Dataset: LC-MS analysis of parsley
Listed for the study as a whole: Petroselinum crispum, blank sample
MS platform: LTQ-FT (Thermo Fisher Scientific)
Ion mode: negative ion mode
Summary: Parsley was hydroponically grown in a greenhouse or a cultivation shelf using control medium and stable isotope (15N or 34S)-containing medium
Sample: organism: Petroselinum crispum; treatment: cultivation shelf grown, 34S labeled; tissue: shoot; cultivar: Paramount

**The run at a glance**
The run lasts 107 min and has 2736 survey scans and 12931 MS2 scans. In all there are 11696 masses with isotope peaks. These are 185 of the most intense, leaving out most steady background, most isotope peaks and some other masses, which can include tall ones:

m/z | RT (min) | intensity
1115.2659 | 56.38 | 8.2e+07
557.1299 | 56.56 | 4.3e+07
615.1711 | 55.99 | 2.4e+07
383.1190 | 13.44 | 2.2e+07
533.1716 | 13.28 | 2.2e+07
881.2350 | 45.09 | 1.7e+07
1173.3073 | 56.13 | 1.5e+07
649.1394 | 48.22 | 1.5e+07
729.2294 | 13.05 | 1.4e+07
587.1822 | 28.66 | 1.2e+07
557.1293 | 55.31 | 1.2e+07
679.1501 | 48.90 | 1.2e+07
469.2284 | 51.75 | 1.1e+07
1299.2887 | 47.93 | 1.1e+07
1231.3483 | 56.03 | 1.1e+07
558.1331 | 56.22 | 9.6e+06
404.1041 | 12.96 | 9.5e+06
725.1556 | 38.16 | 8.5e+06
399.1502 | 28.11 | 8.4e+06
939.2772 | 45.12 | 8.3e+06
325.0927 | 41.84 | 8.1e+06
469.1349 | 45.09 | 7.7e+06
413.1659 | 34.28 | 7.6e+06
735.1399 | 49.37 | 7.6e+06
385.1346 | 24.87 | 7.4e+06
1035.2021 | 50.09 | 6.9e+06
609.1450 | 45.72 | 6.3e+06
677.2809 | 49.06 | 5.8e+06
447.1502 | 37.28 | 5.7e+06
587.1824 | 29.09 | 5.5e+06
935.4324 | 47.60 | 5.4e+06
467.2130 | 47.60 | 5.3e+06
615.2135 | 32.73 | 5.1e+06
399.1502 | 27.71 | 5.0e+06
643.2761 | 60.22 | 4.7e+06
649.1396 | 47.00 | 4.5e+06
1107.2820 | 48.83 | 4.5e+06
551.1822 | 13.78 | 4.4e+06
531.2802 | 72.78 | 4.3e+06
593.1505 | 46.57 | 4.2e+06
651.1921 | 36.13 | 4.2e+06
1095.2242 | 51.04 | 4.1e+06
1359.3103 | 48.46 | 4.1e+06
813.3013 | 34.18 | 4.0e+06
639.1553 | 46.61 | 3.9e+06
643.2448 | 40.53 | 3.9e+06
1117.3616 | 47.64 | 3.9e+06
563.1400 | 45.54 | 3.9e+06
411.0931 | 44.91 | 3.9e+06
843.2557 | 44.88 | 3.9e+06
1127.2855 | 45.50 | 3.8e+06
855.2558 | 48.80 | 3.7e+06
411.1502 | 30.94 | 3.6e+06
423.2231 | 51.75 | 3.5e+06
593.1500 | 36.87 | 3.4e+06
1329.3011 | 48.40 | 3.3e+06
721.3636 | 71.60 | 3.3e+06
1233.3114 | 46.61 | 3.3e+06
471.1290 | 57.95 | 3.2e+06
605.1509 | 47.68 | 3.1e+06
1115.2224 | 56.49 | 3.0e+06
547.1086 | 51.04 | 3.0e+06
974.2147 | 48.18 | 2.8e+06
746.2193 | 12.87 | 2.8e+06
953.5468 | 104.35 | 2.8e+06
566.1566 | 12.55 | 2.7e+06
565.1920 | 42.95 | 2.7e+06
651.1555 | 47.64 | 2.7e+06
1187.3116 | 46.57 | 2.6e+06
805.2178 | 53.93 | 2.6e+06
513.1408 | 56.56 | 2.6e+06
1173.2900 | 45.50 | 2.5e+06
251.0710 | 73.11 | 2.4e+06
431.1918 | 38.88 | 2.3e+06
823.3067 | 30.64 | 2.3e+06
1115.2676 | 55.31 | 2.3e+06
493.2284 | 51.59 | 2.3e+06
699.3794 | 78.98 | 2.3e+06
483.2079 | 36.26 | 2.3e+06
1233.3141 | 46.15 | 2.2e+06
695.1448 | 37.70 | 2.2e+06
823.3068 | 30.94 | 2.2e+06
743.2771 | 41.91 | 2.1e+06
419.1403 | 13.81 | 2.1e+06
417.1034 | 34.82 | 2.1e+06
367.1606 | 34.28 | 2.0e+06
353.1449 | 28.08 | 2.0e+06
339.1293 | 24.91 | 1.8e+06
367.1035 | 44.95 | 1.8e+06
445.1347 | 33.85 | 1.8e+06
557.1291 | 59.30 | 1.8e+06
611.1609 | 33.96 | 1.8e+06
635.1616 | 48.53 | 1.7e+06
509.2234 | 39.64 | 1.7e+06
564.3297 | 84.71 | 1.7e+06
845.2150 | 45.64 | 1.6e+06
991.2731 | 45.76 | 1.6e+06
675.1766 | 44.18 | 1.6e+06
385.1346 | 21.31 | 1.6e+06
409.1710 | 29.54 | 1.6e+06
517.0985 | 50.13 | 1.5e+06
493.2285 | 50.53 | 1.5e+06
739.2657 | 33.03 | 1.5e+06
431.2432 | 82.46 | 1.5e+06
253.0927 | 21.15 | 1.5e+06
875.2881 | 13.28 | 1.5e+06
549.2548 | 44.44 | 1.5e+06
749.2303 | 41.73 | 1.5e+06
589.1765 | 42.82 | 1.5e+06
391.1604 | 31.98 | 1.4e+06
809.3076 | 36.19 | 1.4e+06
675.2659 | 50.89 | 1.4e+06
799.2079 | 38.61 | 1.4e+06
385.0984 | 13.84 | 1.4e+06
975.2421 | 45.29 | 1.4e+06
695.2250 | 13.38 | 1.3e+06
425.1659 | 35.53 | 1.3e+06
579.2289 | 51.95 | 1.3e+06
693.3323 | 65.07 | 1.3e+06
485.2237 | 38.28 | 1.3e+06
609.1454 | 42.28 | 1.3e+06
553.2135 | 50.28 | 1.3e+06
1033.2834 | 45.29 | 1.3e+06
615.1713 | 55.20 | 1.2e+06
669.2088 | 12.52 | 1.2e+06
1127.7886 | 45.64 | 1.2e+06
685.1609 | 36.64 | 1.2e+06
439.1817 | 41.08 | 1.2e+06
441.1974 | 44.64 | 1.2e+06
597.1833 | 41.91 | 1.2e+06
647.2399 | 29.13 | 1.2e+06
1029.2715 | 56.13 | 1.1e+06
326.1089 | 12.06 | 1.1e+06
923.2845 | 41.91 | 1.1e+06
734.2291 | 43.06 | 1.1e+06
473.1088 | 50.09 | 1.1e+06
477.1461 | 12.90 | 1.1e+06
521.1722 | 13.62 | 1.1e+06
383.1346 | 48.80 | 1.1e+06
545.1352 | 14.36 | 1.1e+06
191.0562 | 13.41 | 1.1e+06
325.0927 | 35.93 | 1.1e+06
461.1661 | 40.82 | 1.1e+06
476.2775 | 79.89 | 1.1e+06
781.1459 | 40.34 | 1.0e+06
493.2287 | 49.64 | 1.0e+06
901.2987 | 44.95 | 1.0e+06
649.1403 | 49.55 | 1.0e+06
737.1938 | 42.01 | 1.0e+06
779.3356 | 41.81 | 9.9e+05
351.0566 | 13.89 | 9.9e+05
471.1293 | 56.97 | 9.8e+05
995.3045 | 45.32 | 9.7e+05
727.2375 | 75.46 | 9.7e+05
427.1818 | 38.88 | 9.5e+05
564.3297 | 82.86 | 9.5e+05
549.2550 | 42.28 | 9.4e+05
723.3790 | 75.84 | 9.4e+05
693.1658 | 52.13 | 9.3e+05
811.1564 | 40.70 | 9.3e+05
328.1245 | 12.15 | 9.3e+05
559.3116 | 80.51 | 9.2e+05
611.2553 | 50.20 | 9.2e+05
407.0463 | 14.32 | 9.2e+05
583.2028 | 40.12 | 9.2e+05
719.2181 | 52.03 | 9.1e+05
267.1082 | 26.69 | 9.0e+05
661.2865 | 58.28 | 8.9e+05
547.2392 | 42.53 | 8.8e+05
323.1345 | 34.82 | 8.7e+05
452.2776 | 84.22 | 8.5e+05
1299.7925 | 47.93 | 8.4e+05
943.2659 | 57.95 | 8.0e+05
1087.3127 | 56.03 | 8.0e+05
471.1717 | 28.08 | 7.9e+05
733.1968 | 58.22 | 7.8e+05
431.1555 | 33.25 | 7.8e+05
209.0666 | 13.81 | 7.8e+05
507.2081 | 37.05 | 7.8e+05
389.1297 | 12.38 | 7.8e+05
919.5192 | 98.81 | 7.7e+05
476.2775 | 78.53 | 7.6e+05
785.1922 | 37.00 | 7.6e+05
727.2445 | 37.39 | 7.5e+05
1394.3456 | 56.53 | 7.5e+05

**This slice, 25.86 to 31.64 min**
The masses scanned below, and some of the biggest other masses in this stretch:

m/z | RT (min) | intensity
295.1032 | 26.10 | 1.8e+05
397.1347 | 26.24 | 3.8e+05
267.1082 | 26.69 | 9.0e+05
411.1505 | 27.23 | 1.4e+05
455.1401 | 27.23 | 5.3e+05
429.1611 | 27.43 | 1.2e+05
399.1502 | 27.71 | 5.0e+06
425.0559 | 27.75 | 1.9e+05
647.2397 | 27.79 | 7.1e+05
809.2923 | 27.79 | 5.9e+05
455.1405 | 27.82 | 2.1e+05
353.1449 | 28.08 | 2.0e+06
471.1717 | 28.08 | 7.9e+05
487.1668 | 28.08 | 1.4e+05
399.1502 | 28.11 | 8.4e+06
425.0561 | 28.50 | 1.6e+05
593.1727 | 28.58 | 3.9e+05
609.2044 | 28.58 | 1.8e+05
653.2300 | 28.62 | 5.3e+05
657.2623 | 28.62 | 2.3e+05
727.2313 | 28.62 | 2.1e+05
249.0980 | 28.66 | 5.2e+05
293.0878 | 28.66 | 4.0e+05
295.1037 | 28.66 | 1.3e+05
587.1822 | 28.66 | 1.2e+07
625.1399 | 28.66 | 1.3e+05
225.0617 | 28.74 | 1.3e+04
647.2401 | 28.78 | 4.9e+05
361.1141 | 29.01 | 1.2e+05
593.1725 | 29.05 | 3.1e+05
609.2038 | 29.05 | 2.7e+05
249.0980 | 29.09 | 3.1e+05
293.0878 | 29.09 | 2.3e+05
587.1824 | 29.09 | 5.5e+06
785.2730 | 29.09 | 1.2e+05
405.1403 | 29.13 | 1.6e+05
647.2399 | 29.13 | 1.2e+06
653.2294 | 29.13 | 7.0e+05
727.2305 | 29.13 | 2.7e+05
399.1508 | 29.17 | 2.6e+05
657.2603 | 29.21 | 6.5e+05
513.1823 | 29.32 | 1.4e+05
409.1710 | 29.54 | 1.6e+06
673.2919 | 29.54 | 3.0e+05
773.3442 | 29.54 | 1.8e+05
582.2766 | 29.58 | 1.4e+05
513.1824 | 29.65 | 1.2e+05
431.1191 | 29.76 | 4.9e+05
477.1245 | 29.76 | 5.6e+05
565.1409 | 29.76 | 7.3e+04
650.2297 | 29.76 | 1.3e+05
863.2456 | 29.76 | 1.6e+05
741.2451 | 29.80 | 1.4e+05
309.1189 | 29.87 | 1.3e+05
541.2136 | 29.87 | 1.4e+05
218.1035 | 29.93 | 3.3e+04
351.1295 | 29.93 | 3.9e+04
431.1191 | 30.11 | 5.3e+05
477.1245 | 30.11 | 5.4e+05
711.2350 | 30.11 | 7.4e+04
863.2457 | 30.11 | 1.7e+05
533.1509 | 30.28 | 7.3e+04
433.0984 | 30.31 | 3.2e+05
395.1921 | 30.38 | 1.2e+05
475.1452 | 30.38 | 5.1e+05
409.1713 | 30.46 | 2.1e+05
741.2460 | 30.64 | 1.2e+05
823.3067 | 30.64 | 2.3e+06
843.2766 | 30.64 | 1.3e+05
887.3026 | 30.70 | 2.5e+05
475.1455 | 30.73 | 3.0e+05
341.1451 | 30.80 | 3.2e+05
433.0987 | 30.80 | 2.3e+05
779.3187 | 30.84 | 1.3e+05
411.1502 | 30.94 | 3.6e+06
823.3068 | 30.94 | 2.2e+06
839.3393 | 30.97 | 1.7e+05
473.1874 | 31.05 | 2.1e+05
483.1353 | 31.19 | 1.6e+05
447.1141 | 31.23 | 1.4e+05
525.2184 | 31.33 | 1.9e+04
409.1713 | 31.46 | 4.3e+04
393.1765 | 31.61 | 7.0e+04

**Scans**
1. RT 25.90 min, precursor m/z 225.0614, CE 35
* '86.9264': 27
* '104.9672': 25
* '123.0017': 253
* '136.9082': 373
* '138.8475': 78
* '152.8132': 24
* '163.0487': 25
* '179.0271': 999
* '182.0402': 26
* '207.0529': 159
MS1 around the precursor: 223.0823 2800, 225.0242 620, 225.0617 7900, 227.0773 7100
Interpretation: Tentative composition C7H13O8-. Much of the strong signal is not assigned to this ion.

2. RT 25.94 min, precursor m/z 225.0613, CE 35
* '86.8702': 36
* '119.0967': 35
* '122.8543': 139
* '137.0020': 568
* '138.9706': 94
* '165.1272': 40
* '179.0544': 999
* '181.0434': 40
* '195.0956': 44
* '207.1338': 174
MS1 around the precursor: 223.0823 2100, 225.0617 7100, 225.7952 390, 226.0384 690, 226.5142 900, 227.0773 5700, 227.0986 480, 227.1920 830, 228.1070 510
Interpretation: Tentative composition C7H13O8-.

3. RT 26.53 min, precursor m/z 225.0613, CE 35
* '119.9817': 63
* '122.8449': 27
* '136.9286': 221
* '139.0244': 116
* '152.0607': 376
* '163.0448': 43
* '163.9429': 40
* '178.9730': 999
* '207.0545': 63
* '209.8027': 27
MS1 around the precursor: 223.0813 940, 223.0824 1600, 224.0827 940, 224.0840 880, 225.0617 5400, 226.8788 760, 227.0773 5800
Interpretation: Tentative composition C7H13O8-. Much of the strong signal is not assigned to this ion.

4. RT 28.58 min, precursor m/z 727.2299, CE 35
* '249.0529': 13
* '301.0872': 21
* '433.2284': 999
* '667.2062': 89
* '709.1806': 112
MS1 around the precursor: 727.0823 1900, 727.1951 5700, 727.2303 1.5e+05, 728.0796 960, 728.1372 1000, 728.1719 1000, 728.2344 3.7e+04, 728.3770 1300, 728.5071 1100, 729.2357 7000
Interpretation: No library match. Candidate ion formulas, none certain: C22H48O24P- 0.24.

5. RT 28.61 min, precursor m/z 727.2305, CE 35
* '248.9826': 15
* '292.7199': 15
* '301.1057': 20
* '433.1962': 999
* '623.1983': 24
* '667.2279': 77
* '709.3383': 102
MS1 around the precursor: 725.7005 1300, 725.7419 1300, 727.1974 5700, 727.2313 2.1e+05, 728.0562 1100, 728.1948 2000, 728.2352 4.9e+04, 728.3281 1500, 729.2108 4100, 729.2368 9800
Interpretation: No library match. Candidate ion formulas, none certain: C23H44N4O20P- 0.30.

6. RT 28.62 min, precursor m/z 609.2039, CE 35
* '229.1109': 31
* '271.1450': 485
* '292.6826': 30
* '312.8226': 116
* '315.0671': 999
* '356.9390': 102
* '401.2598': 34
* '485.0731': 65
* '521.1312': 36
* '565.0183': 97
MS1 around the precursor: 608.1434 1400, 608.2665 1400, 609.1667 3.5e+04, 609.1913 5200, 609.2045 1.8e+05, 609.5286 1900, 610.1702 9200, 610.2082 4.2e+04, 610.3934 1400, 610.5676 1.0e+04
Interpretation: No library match. Candidate ion formulas, none certain: C26H33N4O13- 0.12.

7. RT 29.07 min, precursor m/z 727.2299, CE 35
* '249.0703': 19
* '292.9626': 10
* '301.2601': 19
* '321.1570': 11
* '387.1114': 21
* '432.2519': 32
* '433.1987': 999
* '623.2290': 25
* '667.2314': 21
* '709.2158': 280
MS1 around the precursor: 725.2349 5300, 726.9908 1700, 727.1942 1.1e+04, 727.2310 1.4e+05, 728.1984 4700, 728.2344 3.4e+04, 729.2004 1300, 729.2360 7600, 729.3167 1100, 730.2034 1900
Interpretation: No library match. Candidate ion formulas, none certain: C31H37F2N4O14- 0.65; C23H44N4O20P- 0.34. Top candidate: [M-H]- of C31H38F2N4O14.

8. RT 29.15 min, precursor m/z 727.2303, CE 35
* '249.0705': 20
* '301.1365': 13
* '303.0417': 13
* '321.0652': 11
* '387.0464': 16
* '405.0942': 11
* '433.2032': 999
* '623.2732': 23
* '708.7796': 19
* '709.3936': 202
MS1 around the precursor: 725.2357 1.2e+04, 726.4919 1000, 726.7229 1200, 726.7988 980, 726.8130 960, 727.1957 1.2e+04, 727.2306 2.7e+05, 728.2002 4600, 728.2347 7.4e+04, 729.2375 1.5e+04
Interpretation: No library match. Candidate ion formulas, none certain: C33H45O14P2- 0.22.

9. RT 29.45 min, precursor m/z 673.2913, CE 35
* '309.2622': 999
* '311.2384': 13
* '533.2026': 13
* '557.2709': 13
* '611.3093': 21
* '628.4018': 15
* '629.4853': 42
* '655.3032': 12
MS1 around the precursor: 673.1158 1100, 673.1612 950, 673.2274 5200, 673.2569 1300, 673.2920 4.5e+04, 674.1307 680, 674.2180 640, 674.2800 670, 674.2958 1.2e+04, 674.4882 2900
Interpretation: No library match. Candidate ion formulas, none certain: C33H45N4O9S- 0.12.

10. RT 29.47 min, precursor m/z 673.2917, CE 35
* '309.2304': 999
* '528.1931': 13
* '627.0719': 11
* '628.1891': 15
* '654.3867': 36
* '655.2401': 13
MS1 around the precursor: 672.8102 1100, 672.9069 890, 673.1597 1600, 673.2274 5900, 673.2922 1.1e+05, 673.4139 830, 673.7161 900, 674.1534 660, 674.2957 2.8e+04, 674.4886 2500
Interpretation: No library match. Candidate ion formulas, none certain: C41H41N2O7- 0.22.

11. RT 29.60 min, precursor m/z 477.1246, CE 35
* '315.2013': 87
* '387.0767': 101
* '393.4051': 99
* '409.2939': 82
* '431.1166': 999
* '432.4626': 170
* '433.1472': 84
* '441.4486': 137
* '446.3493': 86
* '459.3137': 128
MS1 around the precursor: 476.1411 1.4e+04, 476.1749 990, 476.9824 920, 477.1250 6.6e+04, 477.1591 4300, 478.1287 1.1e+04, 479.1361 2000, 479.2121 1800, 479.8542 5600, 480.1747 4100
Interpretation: Tentative composition C19H25O14-.

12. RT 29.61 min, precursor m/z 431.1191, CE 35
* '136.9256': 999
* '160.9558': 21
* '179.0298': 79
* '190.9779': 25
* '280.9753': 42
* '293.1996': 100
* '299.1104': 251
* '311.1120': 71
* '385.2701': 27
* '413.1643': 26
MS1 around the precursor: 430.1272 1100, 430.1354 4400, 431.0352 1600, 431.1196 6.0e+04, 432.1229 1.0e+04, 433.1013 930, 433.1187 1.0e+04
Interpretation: Tentative composition C18H23O12-. Another ion of the same compound would help confirm this. Much of the strong signal is not assigned to this ion.

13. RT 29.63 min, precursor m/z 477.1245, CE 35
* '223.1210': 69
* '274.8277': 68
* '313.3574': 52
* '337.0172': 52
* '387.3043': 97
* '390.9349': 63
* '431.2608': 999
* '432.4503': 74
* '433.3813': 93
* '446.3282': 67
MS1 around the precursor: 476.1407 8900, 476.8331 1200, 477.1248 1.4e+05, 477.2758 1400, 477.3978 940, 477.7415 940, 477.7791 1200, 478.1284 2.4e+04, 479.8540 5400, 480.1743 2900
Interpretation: Tentative composition C19H25O14-. This scan alone may not settle the call. Much of the strong signal is not assigned to this ion.

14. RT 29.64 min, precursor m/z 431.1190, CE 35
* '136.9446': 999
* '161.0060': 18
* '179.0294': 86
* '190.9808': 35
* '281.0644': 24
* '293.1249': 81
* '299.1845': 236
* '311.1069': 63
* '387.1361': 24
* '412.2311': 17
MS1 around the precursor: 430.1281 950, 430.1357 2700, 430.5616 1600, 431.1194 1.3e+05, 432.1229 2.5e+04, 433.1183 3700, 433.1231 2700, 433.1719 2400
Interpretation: Tentative composition C18H23O12-. Another ion of the same compound would help confirm this. Much of the strong signal is not assigned to this ion.

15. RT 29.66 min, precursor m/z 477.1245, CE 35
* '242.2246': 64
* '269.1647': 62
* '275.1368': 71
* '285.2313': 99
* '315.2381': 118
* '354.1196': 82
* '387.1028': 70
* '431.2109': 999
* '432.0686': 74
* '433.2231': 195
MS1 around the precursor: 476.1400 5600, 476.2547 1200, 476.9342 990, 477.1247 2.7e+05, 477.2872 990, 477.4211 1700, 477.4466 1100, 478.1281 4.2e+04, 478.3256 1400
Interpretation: Tentative composition C19H25O14-. This scan alone may not settle the call. Much of the strong signal is not assigned to this ion.

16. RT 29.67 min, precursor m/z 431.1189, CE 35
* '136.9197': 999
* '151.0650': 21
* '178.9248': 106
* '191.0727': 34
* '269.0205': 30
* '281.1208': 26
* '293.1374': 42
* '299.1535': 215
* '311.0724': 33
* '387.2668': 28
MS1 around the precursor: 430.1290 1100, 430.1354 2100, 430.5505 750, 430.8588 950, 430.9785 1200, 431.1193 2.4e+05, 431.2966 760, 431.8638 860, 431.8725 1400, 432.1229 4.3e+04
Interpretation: Tentative composition C18H23O12-. Another ion of the same compound would help confirm this. Much of the strong signal is not assigned to this ion.

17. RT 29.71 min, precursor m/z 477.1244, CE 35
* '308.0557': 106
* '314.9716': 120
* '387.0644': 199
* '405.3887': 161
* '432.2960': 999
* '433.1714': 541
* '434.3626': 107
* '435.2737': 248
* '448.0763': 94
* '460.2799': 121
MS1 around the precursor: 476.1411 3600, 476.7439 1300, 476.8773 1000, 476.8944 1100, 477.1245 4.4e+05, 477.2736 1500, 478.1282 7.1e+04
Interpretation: Tentative composition C19H25O14-. This scan alone may not settle the call. Much of the strong signal is not assigned to this ion.

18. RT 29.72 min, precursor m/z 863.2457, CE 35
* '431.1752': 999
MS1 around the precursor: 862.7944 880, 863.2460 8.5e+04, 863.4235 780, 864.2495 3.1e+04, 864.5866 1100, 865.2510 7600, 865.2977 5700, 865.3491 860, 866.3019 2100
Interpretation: Tentative composition C36H47O24-. This scan alone may not settle the call. Confidence 0.70.

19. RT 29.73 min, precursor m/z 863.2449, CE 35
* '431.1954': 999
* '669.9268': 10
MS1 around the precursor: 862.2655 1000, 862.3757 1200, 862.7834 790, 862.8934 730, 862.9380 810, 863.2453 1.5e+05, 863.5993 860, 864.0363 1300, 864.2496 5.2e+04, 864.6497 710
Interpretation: Tentative composition C36H47O24-. This scan alone may not settle the call.

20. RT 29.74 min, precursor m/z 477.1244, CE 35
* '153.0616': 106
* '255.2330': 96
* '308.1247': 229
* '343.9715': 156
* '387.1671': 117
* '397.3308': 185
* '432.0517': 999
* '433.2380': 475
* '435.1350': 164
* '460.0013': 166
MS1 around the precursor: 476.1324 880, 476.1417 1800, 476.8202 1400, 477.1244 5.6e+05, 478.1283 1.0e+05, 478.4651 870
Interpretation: Tentative composition C19H25O14-. This scan alone may not settle the call.

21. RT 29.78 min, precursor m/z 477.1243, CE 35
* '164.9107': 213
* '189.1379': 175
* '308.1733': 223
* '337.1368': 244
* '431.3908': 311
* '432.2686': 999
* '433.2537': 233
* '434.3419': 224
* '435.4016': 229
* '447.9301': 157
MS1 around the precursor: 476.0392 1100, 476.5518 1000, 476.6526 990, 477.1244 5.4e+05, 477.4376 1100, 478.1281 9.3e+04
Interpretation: Tentative composition C19H25O14-. This scan alone may not settle the call. Much of the strong signal is not assigned to this ion.

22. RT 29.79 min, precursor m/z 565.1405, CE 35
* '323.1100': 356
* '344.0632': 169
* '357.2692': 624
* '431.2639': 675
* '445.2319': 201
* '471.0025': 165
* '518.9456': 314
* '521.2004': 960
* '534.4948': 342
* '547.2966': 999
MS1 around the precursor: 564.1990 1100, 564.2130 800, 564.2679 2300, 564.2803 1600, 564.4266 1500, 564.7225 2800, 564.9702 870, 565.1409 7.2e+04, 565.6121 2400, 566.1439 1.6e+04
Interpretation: Tentative composition C22H29O17-. Much of the strong signal is not assigned to this ion.

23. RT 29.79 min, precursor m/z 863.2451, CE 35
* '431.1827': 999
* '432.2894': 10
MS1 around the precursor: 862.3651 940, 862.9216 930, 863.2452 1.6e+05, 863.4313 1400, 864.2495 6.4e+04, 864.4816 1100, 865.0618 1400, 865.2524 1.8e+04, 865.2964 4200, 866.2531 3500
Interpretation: Tentative composition C36H47O24-.

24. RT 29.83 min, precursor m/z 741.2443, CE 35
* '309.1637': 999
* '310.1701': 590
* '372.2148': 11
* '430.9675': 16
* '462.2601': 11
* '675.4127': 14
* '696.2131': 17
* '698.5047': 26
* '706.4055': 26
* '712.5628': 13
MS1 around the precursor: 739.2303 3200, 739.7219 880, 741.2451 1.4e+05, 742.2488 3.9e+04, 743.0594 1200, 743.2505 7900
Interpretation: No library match. Candidate ion formulas, none certain: C34H47O14P2- 0.55; C24H46N4O20P- 0.38. Top candidate: [M-H]- of C34H48O14P2.

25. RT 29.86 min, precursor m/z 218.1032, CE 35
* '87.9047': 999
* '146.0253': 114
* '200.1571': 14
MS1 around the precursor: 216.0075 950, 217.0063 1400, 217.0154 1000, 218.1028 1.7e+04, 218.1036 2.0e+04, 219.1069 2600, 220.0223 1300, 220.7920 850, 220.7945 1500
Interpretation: Tentative composition C9H16NO5-. Much of the strong signal is not assigned to this ion.

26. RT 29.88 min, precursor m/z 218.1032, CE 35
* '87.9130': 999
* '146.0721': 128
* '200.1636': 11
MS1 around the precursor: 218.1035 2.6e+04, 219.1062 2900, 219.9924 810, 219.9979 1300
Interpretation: Tentative composition C9H16NO5-. Much of the strong signal is not assigned to this ion.

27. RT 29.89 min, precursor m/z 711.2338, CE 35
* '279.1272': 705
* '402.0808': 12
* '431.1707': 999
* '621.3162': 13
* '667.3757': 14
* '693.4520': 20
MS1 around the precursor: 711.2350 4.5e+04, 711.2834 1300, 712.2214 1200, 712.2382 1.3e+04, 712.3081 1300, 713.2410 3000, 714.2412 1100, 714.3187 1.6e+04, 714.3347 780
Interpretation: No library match. Candidate ion formulas, none certain: C42H35N2O9- 0.24.

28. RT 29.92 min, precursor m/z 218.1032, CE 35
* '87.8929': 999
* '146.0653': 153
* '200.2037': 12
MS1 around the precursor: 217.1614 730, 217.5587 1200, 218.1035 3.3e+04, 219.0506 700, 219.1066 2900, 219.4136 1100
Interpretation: Tentative composition C9H16NO5-. This scan alone may not settle the call. Much of the strong signal is not assigned to this ion.

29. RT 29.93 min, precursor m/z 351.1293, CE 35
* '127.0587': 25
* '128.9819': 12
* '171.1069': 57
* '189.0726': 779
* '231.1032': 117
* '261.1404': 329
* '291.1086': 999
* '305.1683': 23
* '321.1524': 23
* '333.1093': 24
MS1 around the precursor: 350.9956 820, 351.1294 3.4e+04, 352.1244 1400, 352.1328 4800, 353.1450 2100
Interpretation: Tentative composition C14H23O10-. Much of the strong signal is not assigned to this ion.

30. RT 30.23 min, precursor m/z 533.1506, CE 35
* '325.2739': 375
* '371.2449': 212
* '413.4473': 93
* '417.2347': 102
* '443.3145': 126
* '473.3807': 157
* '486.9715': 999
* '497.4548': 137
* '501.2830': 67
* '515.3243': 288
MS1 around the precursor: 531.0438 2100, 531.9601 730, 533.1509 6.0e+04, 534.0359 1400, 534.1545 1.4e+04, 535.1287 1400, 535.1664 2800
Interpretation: Tentative composition C22H29O15-. Much of the strong signal is not assigned to this ion.

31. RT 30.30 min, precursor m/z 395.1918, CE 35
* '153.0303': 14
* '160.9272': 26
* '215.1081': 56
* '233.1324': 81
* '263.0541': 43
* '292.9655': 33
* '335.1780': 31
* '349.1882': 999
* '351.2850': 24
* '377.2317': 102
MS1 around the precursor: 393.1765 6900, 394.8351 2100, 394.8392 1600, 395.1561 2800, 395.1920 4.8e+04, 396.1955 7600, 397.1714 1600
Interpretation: Tentative composition C17H31O10-. Confidence 0.65.

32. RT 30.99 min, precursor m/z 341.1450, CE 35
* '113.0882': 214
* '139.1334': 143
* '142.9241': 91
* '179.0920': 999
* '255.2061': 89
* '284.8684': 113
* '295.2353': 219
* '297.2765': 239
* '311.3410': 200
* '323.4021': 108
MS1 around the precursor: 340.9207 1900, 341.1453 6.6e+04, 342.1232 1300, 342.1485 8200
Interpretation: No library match. Candidate ion formulas, none certain: C13H25O10- 0.18. Neutral losses: C6H10O5 to 179.0920.

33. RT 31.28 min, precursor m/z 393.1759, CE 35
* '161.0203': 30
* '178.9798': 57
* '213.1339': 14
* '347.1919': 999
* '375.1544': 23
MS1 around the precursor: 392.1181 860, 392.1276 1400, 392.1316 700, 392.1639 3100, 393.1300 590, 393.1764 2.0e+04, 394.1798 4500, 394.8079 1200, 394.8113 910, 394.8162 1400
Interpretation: Tentative composition C17H29O10-. This scan alone may not settle the call. Much of the strong signal is not assigned to this ion.

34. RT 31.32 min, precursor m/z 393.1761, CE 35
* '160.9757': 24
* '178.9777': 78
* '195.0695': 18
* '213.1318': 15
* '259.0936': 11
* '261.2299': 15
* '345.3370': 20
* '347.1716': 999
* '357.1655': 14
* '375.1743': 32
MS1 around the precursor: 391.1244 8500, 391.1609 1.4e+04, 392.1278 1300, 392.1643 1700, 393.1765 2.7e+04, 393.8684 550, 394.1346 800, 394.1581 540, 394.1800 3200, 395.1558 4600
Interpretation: Tentative composition C17H29O10-. Confidence 0.72.

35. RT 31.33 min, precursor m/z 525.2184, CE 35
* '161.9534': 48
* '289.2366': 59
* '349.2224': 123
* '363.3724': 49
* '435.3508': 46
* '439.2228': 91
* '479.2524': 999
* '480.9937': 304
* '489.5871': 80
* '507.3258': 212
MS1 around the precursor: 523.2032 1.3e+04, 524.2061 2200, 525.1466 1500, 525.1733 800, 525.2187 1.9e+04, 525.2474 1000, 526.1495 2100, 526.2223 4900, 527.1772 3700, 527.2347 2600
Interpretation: Tentative composition C22H37O14-. Much of the strong signal is not assigned to this ion.

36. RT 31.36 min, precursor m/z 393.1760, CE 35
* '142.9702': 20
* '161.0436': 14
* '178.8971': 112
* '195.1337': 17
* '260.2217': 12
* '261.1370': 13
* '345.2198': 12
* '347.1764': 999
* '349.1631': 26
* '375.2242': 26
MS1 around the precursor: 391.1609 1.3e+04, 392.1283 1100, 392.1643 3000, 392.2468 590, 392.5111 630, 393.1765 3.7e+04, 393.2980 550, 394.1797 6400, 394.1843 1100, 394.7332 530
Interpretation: Tentative composition C17H29O10-.

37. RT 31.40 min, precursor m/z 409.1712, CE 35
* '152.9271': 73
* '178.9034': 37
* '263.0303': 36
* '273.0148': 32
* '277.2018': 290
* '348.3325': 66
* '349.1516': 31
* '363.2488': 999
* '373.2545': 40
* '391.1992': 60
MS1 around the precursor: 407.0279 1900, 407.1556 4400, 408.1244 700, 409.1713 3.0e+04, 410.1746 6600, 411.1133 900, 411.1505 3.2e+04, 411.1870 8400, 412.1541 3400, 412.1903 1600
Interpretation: Tentative composition C17H29O11-. This scan alone may not settle the call. Much of the strong signal is not assigned to this ion.

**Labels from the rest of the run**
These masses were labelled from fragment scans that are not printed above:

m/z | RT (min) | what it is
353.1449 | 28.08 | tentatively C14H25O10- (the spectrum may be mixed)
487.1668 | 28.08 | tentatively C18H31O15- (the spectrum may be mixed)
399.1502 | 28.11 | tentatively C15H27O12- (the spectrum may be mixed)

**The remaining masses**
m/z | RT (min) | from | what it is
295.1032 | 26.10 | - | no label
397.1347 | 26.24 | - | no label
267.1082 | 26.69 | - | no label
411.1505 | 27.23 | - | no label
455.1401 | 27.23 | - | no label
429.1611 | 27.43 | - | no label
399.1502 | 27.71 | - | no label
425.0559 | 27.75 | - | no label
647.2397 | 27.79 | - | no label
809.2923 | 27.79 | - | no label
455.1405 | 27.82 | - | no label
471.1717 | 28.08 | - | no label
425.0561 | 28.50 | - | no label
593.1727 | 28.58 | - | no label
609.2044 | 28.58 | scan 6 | no label
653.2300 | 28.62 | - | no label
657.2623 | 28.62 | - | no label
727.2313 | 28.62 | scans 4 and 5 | no label
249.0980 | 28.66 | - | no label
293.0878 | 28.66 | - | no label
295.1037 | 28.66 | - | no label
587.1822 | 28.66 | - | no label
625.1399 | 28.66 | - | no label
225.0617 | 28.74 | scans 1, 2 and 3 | tentatively C7H13O8- (the spectrum may be mixed)
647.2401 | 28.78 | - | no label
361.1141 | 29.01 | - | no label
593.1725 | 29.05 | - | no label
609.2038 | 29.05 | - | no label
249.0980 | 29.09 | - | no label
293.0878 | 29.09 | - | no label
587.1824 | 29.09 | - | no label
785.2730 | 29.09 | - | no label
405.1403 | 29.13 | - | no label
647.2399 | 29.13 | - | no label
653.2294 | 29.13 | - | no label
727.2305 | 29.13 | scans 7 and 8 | no label
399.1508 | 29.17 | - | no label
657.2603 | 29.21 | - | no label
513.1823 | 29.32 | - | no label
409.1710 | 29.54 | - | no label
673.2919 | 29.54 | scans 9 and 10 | no label
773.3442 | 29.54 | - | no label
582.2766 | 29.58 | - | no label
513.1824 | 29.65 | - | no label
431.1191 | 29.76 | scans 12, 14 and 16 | tentatively C18H23O12- (the spectrum may be mixed)
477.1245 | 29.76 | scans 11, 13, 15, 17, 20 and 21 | tentatively C19H25O14-
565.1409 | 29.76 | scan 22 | tentatively C22H29O17- (the spectrum may be mixed)
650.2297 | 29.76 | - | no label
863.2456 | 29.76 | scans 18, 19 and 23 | tentatively C36H47O24-
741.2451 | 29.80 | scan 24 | no label
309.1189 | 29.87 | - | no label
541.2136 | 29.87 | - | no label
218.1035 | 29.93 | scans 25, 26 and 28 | tentatively C9H16NO5- (the spectrum may be mixed)
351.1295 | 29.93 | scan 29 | tentatively C14H23O10- (the spectrum may be mixed)
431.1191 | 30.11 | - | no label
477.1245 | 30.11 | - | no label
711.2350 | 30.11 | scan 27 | no label
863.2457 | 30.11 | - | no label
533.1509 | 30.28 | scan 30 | tentatively C22H29O15- (the spectrum may be mixed)
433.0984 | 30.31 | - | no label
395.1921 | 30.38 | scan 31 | tentatively C17H31O10-
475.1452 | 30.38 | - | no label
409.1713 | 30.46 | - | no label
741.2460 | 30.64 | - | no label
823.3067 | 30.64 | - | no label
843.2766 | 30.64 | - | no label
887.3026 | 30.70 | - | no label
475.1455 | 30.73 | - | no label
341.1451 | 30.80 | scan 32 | no label
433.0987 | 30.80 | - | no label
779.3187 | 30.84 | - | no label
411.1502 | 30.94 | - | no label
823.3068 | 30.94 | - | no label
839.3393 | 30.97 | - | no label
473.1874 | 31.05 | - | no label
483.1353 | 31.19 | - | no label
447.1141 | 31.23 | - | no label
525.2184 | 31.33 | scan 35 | tentatively C22H37O14- (the spectrum may be mixed)
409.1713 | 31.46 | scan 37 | tentatively C17H29O11- (the spectrum may be mixed)
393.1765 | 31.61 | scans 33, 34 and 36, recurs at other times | tentatively C17H29O10- (the spectrum may be mixed) (perhaps background, or a peak's tail)